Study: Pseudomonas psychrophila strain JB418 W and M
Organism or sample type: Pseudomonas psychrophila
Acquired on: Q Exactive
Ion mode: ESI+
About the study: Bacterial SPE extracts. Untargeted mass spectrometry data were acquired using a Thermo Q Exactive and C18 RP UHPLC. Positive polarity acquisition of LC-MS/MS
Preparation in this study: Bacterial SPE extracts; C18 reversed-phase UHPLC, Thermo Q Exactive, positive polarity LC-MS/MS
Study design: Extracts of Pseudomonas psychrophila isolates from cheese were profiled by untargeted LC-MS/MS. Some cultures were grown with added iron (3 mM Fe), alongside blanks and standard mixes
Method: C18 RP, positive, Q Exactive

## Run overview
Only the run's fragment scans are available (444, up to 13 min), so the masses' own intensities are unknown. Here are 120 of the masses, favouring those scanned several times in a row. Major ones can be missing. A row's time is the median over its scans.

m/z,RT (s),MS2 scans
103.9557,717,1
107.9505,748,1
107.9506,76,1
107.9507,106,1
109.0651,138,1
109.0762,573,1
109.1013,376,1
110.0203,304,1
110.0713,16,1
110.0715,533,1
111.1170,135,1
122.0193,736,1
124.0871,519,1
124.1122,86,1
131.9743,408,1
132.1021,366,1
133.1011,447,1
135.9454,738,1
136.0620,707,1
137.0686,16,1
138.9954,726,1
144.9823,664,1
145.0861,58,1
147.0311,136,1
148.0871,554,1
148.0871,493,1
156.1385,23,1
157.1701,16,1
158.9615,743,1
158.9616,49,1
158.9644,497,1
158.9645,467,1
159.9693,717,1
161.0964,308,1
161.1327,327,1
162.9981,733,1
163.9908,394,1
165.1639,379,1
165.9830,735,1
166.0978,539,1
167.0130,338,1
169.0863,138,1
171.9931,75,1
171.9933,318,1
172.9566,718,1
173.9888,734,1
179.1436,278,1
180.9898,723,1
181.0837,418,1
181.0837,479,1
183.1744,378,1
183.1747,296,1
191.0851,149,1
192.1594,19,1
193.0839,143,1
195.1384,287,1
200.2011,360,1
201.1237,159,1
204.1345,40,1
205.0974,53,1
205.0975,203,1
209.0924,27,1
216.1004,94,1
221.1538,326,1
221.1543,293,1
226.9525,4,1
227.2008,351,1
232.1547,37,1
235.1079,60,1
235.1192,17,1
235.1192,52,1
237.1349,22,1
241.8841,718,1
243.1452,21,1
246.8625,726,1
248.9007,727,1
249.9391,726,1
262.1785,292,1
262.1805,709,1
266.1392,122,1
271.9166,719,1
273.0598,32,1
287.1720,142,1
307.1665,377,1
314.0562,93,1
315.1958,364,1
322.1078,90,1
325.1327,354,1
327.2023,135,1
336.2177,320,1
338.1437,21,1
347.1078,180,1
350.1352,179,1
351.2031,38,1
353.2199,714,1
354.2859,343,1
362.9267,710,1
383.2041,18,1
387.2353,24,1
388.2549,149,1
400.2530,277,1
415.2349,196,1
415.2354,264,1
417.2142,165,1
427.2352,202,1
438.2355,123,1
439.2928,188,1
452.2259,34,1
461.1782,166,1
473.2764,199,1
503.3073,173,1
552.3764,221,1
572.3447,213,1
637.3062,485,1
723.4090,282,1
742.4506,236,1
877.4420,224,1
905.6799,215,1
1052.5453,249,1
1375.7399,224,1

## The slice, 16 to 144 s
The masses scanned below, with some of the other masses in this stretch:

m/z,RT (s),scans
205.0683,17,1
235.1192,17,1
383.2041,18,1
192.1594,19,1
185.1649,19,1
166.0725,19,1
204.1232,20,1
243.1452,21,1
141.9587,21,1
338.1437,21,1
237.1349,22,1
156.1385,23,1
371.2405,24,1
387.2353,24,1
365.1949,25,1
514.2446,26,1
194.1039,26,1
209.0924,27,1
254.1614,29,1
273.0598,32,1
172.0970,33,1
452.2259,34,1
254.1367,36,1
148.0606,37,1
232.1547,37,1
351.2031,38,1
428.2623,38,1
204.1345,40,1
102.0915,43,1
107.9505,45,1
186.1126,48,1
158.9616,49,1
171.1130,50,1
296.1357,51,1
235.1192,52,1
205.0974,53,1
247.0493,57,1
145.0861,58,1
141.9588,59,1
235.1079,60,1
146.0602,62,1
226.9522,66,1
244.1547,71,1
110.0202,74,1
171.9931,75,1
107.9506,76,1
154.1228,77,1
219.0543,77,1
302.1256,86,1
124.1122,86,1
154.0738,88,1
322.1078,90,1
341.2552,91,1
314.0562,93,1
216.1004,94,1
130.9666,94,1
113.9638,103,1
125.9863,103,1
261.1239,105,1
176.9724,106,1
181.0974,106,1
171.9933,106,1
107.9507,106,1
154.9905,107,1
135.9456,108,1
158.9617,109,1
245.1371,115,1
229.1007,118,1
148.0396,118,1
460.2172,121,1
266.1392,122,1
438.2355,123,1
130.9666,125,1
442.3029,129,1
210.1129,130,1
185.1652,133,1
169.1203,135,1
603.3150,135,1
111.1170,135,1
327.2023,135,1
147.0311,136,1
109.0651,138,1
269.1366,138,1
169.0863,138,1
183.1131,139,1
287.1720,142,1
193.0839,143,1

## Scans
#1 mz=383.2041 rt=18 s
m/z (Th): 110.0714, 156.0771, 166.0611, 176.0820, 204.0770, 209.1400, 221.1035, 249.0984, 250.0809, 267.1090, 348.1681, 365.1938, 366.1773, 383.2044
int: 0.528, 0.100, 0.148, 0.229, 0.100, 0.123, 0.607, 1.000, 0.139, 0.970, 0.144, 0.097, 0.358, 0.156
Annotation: Likely formula C16H26N6O5 ([M+H]+, ion C16H27N6O5+). Estimated probability 0.99. Likely class: Polypeptides.
Assigned peaks:
  110.0714: C5H8N3+
  156.0771: C6H10N3O2+
  166.0611: C7H8N3O2+
  176.0820: C9H10N3O+
  204.0770: C10H10N3O2+ (loss of C6H17N3O3)
  209.1400: C10H17N4O+ (loss of C6H10N2O4)
  221.1035: C10H13N4O2+ (loss of C6H14N2O3)
  249.0984: C11H13N4O3+ (loss of C5H14N2O2)
  250.0809: C9H10N6O3+•
  267.1090: C11H15N4O4+ (loss of C5H12N2O)
  348.1681: C16H22N5O4+ (loss of H2O + NH3)
  365.1938: C16H25N6O4+ (loss of H2O)
  366.1773: C16H24N5O5+ (loss of NH3)
  383.2044: precursor
Candidates for C16H26N6O5 [M+H]+, with the chance of each:
  CC(C)C(NC(=O)C(Cc1cnc[nH]1)NC(=O)C(N)CCC(=O)O)C(N)=O (in silico), p=0.22
  none of these, p=0.78

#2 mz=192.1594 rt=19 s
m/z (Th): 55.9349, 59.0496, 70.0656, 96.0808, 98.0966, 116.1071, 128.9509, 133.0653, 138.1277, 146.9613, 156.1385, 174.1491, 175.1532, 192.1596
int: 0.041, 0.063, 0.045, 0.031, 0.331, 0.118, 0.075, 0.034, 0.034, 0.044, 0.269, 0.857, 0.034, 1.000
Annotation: C9H21NO3, seen as [M+H]+. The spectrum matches Triisopropanolamine, CC(O)CN(CC(C)O)CC(C)O (MSI level 2).
Assigned peaks:
  59.0496: C3H7O+ (loss of C6H15NO2)
  96.0808: C6H10N+
  98.0966: C6H12N+
  116.1071: C6H14NO+ (loss of C3H8O2)
  138.1277: C9H16N+ (loss of 3 H2O)
  156.1385: C9H18NO+ (loss of 2 H2O)
  174.1491: C9H20NO2+ (loss of H2O)
  192.1596: precursor

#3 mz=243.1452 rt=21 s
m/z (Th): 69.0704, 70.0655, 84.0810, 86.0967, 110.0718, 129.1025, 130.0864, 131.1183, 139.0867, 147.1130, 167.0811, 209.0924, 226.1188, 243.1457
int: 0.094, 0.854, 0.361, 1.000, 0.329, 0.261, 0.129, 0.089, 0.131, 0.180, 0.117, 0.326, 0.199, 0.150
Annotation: Best ion formula, uncertain: C10H19N4O3+. Estimated probability 0.77.
Assigned peaks:
  69.0704: C5H9+ (loss of C5H10N4O3)
  70.0655: C4H8N+ (loss of C6H11N3O3)
  84.0810: C5H10N+ (loss of C5H9N3O3)
  86.0967: C5H12N+ (loss of C5H7N3O3)
  110.0718: C5H8N3+ (loss of C5H11NO3)
  129.1025: C6H13N2O+ (loss of C4H6N2O2)
  130.0864: C6H12NO2+ (loss of C4H7N3O)
  131.1183: C6H15N2O+ (loss of C4H4N2O2)
  139.0867: C7H11N2O+ (loss of C3H8N2O2)
  147.1130: C6H15N2O2+ (loss of C4H4N2O)
  167.0811: C8H11N2O2+ (loss of C2H8N2O)
  226.1188: C10H16N3O3+ (loss of NH3)
  243.1457: precursor
Candidates for C10H18N4O3 [M+H]+, with the chance of each:
  NC(=O)CCC(N)C(=O)N1CCCC1C(N)=O (in silico), p=0.04
  2-amino-N-(2-oxoazepan-3-yl)butanediamide, NC(=O)CC(N)C(=O)NC1CCCCNC1=O, p=0.04
  CNC(=O)C1CCCN1C(=O)C(N)CC(N)=O (in silico), p=0.04
  none of these, p=0.88

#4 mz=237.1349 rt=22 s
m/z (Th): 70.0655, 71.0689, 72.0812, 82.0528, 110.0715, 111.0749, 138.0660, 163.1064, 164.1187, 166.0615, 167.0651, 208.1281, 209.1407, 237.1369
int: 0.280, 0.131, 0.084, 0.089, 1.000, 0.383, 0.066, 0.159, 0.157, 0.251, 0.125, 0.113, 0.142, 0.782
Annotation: Likely formula C11H16N4O2 ([M+H]+, ion C11H17N4O2+). Estimated probability 0.84. Likely class: Carboxylic acids and derivatives.
Assigned peaks:
  70.0655: C4H8N+ (loss of C7H9N3O2)
  72.0812: C4H10N+ (loss of C7H7N3O2)
  110.0715: C5H8N3+ (loss of C6H9NO2)
  138.0660: C6H8N3O+ (loss of C5H9NO)
  164.1187: C9H14N3+ (loss of C2H3NO2)
  166.0615: C7H8N3O2+ (loss of C4H9N)
  209.1407: C10H17N4O+ (loss of CO)
  237.1369: precursor

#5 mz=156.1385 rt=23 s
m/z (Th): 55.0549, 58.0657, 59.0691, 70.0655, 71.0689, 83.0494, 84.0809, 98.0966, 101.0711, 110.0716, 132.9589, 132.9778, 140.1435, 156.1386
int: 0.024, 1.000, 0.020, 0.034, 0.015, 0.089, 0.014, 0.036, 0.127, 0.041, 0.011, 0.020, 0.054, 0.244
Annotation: Appears at about the same time as scan 2, and the two masses fit one molecule, C9H21NO3, as [M+H]+ there and [M+H-2H2O]+ here. The ion is then C9H18NO+.
Assigned peaks:
  58.0657: C3H8N+ (loss of C6H10O)
  83.0494: C5H7O+ (loss of C4H11N)
  156.1386: precursor

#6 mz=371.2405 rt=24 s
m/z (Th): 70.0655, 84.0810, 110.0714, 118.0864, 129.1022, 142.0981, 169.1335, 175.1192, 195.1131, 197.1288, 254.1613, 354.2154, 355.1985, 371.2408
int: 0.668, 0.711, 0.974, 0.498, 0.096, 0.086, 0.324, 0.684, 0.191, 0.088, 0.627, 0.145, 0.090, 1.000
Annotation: Likely formula C16H30N6O4 ([M+H]+, ion C16H31N6O4+). Estimated probability 0.98.
Assigned peaks:
  70.0655: C4H8N+
  84.0810: C5H10N+
  110.0714: C5H8N3+
  118.0864: C5H12NO2+
  129.1022: C6H13N2O+
  142.0981: C6H12N3O+
  169.1335: C9H17N2O+
  175.1192: C6H15N4O2+ (loss of C10H16N2O2)
  195.1131: C10H15N2O2+ (loss of C6H16N4O2)
  197.1288: C10H17N2O2+ (loss of C6H14N4O2)
  254.1613: C11H20N5O2+ (loss of C5H11NO2)
  354.2154: C16H28N5O4+ (loss of NH3)
  371.2408: precursor
Candidates for C16H30N6O4 [M+H]+, with the chance of each:
  prolylvalylarginine, CC(C)C(NC(=O)C1CCCN1)C(=O)NC(CCCN=C(N)N)C(=O)O, p=0.14
  Pro-Arg-Val, CC(C)C(NC(=O)C(CCCN=C(N)N)NC(=O)C1CCCN1)C(=O)O, p=0.08
  none of these, p=0.78

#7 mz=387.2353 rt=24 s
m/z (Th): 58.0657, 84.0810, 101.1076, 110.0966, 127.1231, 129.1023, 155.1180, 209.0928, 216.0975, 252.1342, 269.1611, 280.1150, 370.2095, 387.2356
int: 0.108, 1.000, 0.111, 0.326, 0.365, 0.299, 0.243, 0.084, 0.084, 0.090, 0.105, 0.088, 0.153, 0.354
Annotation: Best ion formula, uncertain: C16H31N6O5+. Estimated probability 0.64.
Assigned peaks:
  58.0657: C3H8N+
  84.0810: C5H10N+
  101.1076: C5H13N2+
  110.0966: C7H12N+
  127.1231: C7H15N2+
  129.1023: C6H13N2O+
  155.1180: C8H15N2O+
  209.0928: C10H13N2O3+ (loss of C6H18N4O2)
  216.0975: C8H14N3O4+ (loss of C8H17N3O)
  252.1342: C12H18N3O3+ (loss of C4H13N3O2)
  269.1611: C12H21N4O3+ (loss of C4H10N2O2)
  370.2095: C16H28N5O5+ (loss of NH3)
  387.2356: precursor

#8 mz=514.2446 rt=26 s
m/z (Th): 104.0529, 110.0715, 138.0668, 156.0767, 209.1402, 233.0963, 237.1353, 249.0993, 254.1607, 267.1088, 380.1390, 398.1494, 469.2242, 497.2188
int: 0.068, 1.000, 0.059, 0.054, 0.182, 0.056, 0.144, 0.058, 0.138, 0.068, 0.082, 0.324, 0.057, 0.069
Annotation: Likely formula C21H35N7O6S ([M+H]+, ion C21H36N7O6S+). Estimated probability 0.99. Likely class: Polypeptides.
Assigned peaks:
  104.0529: C4H10NS+
  110.0715: C5H8N3+
  138.0668: C6H8N3O+
  156.0767: C6H10N3O2+
  209.1402: C10H17N4O+
  237.1353: C11H17N4O2+
  249.0993: C11H13N4O3+
  267.1088: C11H15N4O4+
  380.1390: C16H22N5O4S+ (loss of C5H14N2O2)
  398.1494: C16H24N5O5S+ (loss of C5H12N2O)
  469.2242: C20H33N6O5S+ (loss of CH3NO)
  497.2188: C21H33N6O6S+ (loss of NH3)
Candidates for C21H35N7O6S [M+H]+, with the chance of each:
  CSCCC(N)C(=O)NC(CCC(=O)O)C(=O)NC(Cc1cnc[nH]1)C(=O)NC(C(N)=O)C(C)C (in silico), p=0.18
  none of these, p=0.82

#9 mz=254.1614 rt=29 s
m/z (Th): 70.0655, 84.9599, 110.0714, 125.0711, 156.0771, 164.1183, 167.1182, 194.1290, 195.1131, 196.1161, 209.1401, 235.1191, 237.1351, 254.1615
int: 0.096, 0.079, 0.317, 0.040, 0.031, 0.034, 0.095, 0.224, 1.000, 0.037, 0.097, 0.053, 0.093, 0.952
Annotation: Composition C11H20N5O2+; not identified further. Estimated probability 0.96.
Assigned peaks:
  70.0655: C4H8N+ (loss of C7H12N4O2)
  110.0714: C5H8N3+ (loss of C6H12N2O2)
  125.0711: C6H9N2O+ (loss of C5H11N3O)
  167.1182: C9H15N2O+ (loss of C2H5N3O)
  194.1290: C10H16N3O+ (loss of CH4N2O)
  195.1131: C10H15N2O2+ (loss of CH5N3)
  209.1401: C10H17N4O+ (loss of CH3NO)
  237.1351: C11H17N4O2+ (loss of NH3)
  254.1615: precursor

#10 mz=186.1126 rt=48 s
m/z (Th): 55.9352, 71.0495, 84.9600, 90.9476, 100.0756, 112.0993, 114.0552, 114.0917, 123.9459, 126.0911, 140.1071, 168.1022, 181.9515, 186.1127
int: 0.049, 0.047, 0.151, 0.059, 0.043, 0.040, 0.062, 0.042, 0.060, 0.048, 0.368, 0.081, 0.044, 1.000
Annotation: Likely formula C9H15NO3 ([M+H]+, ion C9H16NO3+). Estimated probability 0.91.
Assigned peaks:
  71.0495: C4H7O+ (loss of C5H9NO2)
  100.0756: C5H10NO+ (loss of C4H6O2)
  114.0552: C5H8NO2+ (loss of C4H8O)
  114.0917: C6H12NO+ (loss of C3H4O2)
  126.0911: C7H12NO+ (loss of C2H4O2)
  140.1071: C8H14NO+ (loss of CH2O2)
  168.1022: C9H14NO2+ (loss of H2O)
  186.1127: precursor

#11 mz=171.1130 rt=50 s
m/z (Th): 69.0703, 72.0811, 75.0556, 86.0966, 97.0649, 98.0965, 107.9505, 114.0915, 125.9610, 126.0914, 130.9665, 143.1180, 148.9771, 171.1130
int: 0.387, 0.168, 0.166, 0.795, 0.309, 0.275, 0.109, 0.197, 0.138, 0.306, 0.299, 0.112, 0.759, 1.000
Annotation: Likely formula C8H14N2O2 ([M+H]+, ion C8H15N2O2+). Estimated probability 0.96.
Assigned peaks:
  69.0703: C5H9+ (loss of C3H6N2O2)
  72.0811: C4H10N+ (loss of C4H5NO2)
  75.0556: C2H7N2O+ (loss of C6H8O)
  86.0966: C5H12N+ (loss of C3H3NO2)
  97.0649: C6H9O+ (loss of C2H6N2O)
  98.0965: C6H12N+ (loss of C2H3NO2)
  114.0915: C6H12NO+ (loss of C2H3NO)
  126.0914: C7H12NO+ (loss of CH3NO)
  143.1180: C7H15N2O+ (loss of CO)
  171.1130: precursor
Candidates for C8H14N2O2 [M+H]+, with the chance of each:
  3,3-diethylpiperazine-2,5-dione, CCC1(CC)NC(=O)CNC1=O, p=0.33
  5,5-diethyl-1,3-diazinane-4,6-dione, CCC1(CC)C(=O)NCNC1=O, p=0.18
  3,3-diethylpiperazine-2,6-dione, CCC1(CC)NCC(=O)NC1=O, p=0.05
  none of these, p=0.44

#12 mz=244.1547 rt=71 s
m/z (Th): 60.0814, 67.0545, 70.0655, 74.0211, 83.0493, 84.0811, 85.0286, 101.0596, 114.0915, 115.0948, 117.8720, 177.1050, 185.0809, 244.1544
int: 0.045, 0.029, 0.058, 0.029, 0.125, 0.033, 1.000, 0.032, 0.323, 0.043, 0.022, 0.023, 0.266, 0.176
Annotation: CAR 5:1, C12H21NO4, [M+H]+; acylcarnitine by its class-specific fragments.
Assigned peaks:
  60.0814: C3H10N+ (loss of C9H12O4)
  70.0655: C4H8N+ (loss of C8H14O4)
  83.0493: C5H7O+ (loss of C7H15NO3)
  85.0286: C4H5O2+ (loss of C8H17NO2)
  114.0915: C6H12NO+ (loss of C6H10O3)
  185.0809: C9H13O4+ (loss of C3H9N)
  244.1544: precursor

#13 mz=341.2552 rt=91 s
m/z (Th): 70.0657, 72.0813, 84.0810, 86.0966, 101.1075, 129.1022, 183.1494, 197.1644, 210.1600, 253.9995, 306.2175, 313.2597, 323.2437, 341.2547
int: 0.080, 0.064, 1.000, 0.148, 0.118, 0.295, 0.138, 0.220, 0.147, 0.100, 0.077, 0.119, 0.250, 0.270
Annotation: Composition C17H33N4O3+; not identified further. Estimated probability 0.99. Likely class: Carboxylic acids and derivatives.
Assigned peaks:
  70.0657: C4H8N+
  72.0813: C4H10N+
  84.0810: C5H10N+
  86.0966: C5H12N+
  101.1075: C5H13N2+
  129.1022: C6H13N2O+
  183.1494: C10H19N2O+ (loss of C7H14N2O2)
  197.1644: C11H21N2O+ (loss of C6H12N2O2)
  210.1600: C11H20N3O+ (loss of C6H13NO2)
  306.2175: C17H28N3O2+ (loss of H2O + NH3)
  313.2597: C16H33N4O2+ (loss of CO)
  323.2437: C17H31N4O2+ (loss of H2O)
  341.2547: precursor

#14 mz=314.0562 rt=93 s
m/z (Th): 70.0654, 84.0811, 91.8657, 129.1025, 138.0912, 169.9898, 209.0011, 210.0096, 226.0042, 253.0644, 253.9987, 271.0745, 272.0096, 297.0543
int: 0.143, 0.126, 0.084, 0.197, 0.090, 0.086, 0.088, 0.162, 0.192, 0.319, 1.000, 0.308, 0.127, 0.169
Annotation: Likely iron adduct ion: FeC11H18N2O5+. Estimated probability 0.58.

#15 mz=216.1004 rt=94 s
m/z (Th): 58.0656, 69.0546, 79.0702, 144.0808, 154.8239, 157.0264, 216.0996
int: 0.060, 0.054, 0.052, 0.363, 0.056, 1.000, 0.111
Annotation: Best ion formula, uncertain: C11H15NNaO2+. A better scan would help confirm this. Estimated probability 0.84.
Assigned peaks:
  58.0656: C3H8N+ (loss of C8H7NaO2)
  144.0808: C10H10N+
  157.0264: C8H6NaO2+ (loss of C3H9N)
  216.0996: precursor

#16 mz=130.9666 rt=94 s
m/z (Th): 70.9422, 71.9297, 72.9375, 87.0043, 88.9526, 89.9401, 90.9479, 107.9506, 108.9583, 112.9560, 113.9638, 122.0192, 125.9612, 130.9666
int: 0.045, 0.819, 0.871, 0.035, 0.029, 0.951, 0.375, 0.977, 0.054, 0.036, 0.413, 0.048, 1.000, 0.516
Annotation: Likely inorganic or metal-containing ion. Estimated probability 0.80.

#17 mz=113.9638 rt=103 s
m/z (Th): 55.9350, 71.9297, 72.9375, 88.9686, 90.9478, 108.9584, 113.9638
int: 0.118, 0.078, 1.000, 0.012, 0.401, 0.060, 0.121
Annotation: Likely inorganic or metal-containing ion. Estimated probability 0.80.

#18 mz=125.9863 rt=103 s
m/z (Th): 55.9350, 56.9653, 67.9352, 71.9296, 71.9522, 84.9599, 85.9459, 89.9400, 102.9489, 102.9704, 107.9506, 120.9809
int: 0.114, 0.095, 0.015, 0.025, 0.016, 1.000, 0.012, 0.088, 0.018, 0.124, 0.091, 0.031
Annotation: Likely calcium adduct ion: CaC3H4NO2+. Estimated probability 0.65.

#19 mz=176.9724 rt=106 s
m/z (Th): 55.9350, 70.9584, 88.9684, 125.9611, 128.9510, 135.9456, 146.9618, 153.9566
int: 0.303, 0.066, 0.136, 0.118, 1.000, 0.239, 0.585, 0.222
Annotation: Likely inorganic or metal-containing ion. Estimated probability 0.80.

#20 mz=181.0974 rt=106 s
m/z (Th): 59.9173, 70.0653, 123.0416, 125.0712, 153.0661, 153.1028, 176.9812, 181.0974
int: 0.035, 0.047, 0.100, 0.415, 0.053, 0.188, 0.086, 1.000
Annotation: Composition C9H13N2O2+; not identified further. Estimated probability 1.00.
Assigned peaks:
  70.0653: C4H8N+ (loss of C5H5NO2)
  125.0712: C6H9N2O+ (loss of C3H4O)
  153.0661: C7H9N2O2+ (loss of C2H4)
  153.1028: C8H13N2O+ (loss of CO)
  181.0974: precursor

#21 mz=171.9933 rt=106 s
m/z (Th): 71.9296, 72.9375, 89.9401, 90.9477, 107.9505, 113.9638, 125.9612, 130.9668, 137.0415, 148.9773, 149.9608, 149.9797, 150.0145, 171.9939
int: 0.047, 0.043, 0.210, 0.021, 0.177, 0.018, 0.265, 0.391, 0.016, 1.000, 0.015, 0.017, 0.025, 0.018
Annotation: Likely inorganic or metal-containing ion. Estimated probability 0.80.

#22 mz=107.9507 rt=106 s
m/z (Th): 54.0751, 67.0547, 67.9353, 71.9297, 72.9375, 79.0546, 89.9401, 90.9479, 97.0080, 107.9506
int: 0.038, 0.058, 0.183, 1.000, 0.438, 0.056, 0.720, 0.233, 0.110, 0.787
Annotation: Likely inorganic or metal-containing ion. Estimated probability 0.80.

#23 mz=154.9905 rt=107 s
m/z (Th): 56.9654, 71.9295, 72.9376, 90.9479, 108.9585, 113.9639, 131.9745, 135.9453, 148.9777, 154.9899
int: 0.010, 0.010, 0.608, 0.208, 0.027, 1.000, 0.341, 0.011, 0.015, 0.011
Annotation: Likely inorganic or metal-containing ion. Estimated probability 0.80.

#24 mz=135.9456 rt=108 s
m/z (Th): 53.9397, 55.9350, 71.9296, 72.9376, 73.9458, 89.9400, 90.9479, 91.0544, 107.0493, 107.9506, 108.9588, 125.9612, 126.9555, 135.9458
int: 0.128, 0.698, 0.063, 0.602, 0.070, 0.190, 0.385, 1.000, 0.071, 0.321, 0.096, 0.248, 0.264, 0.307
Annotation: Likely inorganic or metal-containing ion. Estimated probability 0.80.

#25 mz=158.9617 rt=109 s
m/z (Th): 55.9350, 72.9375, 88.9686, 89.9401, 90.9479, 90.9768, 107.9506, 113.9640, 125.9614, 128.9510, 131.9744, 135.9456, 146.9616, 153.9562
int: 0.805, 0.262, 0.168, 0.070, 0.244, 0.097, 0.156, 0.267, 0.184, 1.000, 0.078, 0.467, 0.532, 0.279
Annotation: Likely salt cluster ion. Estimated probability 0.80.

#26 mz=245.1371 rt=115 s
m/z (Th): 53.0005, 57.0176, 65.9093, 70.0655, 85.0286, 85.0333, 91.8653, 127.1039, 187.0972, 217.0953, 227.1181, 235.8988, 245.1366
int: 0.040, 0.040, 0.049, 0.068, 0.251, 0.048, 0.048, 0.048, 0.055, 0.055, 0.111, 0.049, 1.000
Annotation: Fragments with one fitting formula: 85.0286 C4H5O2+, 70.0655 C4H8N+. Commonly read as 70.0655 (proline immonium), though other structures fit.

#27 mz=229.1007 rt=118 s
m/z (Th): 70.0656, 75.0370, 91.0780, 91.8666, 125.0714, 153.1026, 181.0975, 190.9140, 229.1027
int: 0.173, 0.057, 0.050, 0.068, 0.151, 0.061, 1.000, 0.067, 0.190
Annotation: [M+H]+ of C10H16N2O2S; a weak lead is cyclo(methionylpropyl), CSCCC1NC(=O)C2CCCN2C1=O or something close to it. Estimated probability 0.58.
Assigned peaks:
  70.0656: C4H8N+ (loss of C6H9NO2S)
  125.0714: C6H9N2O+ (loss of C4H8OS)
  153.1026: C8H13N2O+ (loss of C2H4OS)
  181.0975: C9H13N2O2+ (loss of CH4S)
  229.1027: precursor

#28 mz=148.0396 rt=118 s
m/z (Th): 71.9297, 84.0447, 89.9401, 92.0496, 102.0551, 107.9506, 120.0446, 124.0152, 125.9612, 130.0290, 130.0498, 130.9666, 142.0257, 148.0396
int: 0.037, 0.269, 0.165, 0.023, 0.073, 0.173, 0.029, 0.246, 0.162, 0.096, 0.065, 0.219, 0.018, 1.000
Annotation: Composition C8H6NO2+; not identified further. A better scan would help confirm this.

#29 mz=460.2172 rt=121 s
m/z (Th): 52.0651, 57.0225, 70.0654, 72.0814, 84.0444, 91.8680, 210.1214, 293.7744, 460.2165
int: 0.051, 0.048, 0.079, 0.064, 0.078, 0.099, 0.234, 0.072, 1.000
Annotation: Best ion formula, uncertain: C20H31N5NaO6+. A better scan would help confirm this. Estimated probability 0.80.
Assigned peaks:
  70.0654: C4H8N+
  72.0814: C4H10N+
  84.0444: C4H6NO+
  210.1214: C8H17N3NaO2+
  460.2165: precursor

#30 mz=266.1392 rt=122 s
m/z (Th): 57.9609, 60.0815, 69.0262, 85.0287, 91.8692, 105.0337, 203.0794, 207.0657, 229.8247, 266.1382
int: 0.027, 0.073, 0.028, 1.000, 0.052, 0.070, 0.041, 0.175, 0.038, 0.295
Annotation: Composition C14H20NO4+; not identified further. Estimated probability 1.00.
Assigned peaks:
  60.0815: C3H10N+
  85.0287: C4H5O2+ (loss of C10H15NO2)
  105.0337: C7H5O+ (loss of C7H15NO3)
  207.0657: C11H11O4+ (loss of C3H9N)
  266.1382: precursor

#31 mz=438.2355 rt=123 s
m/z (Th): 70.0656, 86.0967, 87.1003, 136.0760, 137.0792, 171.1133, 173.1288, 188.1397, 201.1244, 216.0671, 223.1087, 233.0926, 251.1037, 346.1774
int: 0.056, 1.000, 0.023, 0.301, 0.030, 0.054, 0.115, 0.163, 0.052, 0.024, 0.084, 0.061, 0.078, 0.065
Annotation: Likely formula C20H31N5O6 ([M+H]+, ion C20H32N5O6+). Estimated probability 1.00.
Assigned peaks:
  70.0656: C4H8N+
  86.0967: C5H12N+
  136.0760: C8H10NO+
  171.1133: C8H15N2O2+
  173.1288: C8H17N2O2+
  188.1397: C8H18N3O2+
  201.1244: C9H17N2O3+
  223.1087: C11H15N2O3+
  233.0926: C12H13N2O3+
  251.1037: C12H15N2O4+ (loss of C8H17N3O2)
  346.1774: C18H24N3O4+ (loss of C2H8N2O2)

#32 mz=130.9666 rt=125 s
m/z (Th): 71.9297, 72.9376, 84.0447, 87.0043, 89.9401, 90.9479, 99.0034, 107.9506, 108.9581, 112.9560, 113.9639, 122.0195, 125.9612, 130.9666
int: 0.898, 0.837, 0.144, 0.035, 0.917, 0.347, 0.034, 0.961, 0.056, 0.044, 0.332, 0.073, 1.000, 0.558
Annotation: Likely inorganic or metal-containing ion. Estimated probability 0.80.

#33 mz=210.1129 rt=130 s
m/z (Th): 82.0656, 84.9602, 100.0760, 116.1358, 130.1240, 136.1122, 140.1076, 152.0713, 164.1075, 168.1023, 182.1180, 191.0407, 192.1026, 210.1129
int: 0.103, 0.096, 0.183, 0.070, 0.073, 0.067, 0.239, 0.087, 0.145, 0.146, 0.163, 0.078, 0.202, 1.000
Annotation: Composition C11H16NO3+; not identified further. Estimated probability 0.99.
Assigned peaks:
  82.0656: C5H8N+ (loss of C6H8O3)
  100.0760: C5H10NO+ (loss of C6H6O2)
  136.1122: C9H14N+ (loss of C2H2O3)
  140.1076: C8H14NO+ (loss of C3H2O2)
  152.0713: C8H10NO2+ (loss of C3H6O)
  164.1075: C10H14NO+ (loss of CH2O2)
  168.1023: C9H14NO2+ (loss of C2H2O)
  182.1180: C10H16NO2+ (loss of CO)
  192.1026: C11H14NO2+ (loss of H2O)
  210.1129: precursor

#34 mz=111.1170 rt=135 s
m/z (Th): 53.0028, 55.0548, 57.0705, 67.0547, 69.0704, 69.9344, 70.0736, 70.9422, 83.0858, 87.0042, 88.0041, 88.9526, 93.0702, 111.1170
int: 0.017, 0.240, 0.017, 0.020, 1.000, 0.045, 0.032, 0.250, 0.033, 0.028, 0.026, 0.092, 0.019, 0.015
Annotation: Composition C8H15+; not identified further. Estimated probability 1.00.
Assigned peaks:
  55.0548: C4H7+ (loss of C4H8)
  69.0704: C5H9+ (loss of C3H6)
  111.1170: precursor

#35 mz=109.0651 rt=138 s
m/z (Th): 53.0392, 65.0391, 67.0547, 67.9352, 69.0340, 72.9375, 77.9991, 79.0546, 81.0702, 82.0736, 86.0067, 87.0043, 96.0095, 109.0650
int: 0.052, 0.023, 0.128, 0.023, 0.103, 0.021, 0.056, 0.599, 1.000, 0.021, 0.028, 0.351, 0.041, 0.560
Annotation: Composition C7H9O+; not identified further. Estimated probability 1.00.
Assigned peaks:
  53.0392: C4H5+ (loss of C3H4O)
  67.0547: C5H7+ (loss of C2H2O)
  69.0340: C4H5O+ (loss of C3H4)
  79.0546: C6H7+ (loss of CH2O)
  81.0702: C6H9+ (loss of CO)
  109.0650: precursor

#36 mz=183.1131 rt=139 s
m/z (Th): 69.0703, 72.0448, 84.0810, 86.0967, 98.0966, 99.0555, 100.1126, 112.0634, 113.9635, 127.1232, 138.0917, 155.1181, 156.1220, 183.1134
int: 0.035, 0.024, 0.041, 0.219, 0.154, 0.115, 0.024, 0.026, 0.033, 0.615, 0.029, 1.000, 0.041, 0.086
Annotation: Composition C9H15N2O2+; not identified further. Estimated probability 0.97. Likely class: Carboxylic acids and derivatives.
Assigned peaks:
  84.0810: C5H10N+ (loss of C4H5NO2)
  86.0967: C5H12N+ (loss of C4H3NO2)
  98.0966: C6H12N+ (loss of C3H3NO2)
  99.0555: C4H7N2O+ (loss of C5H8O)
  127.1232: C7H15N2+ (loss of C2O2)
  155.1181: C8H15N2O+ (loss of CO)
  183.1134: precursor

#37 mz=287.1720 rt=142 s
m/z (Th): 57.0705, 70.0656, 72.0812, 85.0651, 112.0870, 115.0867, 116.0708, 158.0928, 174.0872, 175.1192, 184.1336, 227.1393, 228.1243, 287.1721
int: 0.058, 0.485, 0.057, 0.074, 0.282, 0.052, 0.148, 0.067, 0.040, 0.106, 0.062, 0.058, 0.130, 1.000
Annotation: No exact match. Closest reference: Arg-C6:0, CCCCCC(=O)NC(CCCN=C(N)N)C(=O)O ([M+H]+ 273.1921), shifted by +13.9793 (+O -H2). Ion C12H23N4O4+, neutral C12H22N4O4. The formula is firmer than the structure.
Assigned peaks:
  70.0656: C4H8N+
  72.0812: C4H10N+
  85.0651: C5H9O+
  112.0870: C5H10N3+ (loss of C7H13NO4)
  115.0867: C5H11N2O+ (loss of C7H12N2O3)
  116.0708: C5H10NO2+ (loss of C7H13N3O2)
  158.0928: C6H12N3O2+ (loss of C6H11NO2)
  175.1192: C6H15N4O2+ (loss of C6H8O2)
  184.1336: C10H18NO2+ (loss of C2H5N3O2)
  227.1393: C11H19N2O3+ (loss of CH4N2O)
  228.1243: C11H18NO4+ (loss of CH5N3)
  287.1721: precursor

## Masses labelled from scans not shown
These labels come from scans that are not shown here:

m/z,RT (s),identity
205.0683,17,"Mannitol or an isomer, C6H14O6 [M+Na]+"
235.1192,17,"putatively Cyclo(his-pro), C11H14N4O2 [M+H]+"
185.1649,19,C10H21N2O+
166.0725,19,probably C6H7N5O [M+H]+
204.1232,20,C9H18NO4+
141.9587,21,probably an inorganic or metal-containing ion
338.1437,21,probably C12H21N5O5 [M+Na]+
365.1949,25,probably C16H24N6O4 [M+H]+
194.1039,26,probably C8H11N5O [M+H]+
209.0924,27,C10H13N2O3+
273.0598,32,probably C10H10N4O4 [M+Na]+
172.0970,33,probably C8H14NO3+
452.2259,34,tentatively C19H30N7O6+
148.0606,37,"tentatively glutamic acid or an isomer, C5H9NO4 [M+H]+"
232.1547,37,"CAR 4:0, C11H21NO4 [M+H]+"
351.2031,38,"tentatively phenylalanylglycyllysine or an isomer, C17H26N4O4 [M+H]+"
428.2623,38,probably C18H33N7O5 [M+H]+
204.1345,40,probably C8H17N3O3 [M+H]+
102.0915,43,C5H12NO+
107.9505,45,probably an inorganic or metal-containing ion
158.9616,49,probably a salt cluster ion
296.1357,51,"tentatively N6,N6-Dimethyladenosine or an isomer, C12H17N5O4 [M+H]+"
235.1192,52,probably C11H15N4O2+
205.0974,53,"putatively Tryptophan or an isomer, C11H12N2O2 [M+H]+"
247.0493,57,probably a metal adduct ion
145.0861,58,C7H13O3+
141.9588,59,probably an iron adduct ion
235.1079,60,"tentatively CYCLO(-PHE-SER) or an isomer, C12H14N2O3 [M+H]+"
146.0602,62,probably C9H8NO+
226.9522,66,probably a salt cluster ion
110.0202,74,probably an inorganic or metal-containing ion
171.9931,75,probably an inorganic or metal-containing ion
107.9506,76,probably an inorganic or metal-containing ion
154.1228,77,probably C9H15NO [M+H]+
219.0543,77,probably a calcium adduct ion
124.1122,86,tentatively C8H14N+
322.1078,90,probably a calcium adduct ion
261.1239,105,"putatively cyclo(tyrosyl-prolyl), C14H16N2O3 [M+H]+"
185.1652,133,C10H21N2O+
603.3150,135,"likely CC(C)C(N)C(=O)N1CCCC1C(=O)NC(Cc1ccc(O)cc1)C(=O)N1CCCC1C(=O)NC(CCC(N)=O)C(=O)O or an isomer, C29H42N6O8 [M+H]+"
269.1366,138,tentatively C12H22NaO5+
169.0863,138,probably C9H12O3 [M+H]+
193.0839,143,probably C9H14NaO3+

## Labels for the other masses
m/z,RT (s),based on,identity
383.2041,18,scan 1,probably C16H26N6O5 [M+H]+
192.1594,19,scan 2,"putatively Triisopropanolamine, C9H21NO3 [M+H]+, usually a lab contaminant"
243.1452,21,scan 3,tentatively C10H19N4O3+
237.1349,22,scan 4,probably C11H16N4O2 [M+H]+
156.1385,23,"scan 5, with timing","probably [M+H-2H2O]+ of the molecule that gives 192.1594 (putatively Triisopropanolamine), usually a lab contaminant"
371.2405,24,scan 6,probably C16H30N6O4 [M+H]+
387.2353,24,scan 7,tentatively C16H31N6O5+
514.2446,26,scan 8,probably C21H35N7O6S [M+H]+
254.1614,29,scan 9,C11H20N5O2+
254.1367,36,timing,probably [M+Na]+ of the molecule that gives 232.1547 (CAR 4:0)
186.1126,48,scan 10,probably C9H15NO3 [M+H]+
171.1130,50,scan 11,probably C8H14N2O2 [M+H]+
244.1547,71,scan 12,"CAR 5:1, C12H21NO4 [M+H]+"
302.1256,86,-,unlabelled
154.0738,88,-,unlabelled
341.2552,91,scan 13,C17H33N4O3+
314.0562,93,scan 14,probably an iron adduct ion
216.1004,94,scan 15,tentatively C11H15NNaO2+
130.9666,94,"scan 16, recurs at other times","probably an inorganic or metal-containing ion (perhaps background, or a peak's tail)"
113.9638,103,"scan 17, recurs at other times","probably an inorganic or metal-containing ion (perhaps background, or a peak's tail)"
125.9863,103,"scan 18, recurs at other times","probably a calcium adduct ion (perhaps background, or a peak's tail)"
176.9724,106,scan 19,probably an inorganic or metal-containing ion
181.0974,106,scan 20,C9H13N2O2+
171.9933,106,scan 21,probably an inorganic or metal-containing ion
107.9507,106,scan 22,probably an inorganic or metal-containing ion
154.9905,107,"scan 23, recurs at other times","probably an inorganic or metal-containing ion (perhaps background, or a peak's tail)"
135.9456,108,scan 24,probably an inorganic or metal-containing ion
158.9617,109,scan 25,probably a salt cluster ion
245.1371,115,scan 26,unlabelled
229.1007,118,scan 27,"tentatively cyclo(methionylpropyl) or an isomer, C10H16N2O2S [M+H]+"
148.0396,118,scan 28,probably C8H6NO2+
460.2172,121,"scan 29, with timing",probably [M+Na]+ of the molecule that gives 438.2355 (C20H31N5O6)
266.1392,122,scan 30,C14H20NO4+
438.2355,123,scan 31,probably C20H31N5O6 [M+H]+
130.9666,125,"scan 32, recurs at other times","probably an inorganic or metal-containing ion (perhaps background, or a peak's tail)"
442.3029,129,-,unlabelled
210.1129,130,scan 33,C11H16NO3+
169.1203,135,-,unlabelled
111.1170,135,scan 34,C8H15+
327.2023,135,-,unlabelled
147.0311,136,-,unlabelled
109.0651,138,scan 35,C7H9O+
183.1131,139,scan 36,C9H15N2O2+
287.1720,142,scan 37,probably C12H22N4O4 [M+H]+

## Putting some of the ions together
- At 19 s, 2 masses probably come from one molecule, putatively Triisopropanolamine (C9H21NO3), usually a lab contaminant: 192.1594 [M+H]+ and 156.1385 [M+H-2H2O]+.
- At 37 s, 2 masses probably come from one molecule, CAR 4:0 (C11H21NO4): 232.1547 [M+H]+ and 254.1367 [M+Na]+.
- At 123 s, 2 masses probably come from one molecule, C20H31N5O6: 438.2355 [M+H]+ and 460.2172 [M+Na]+.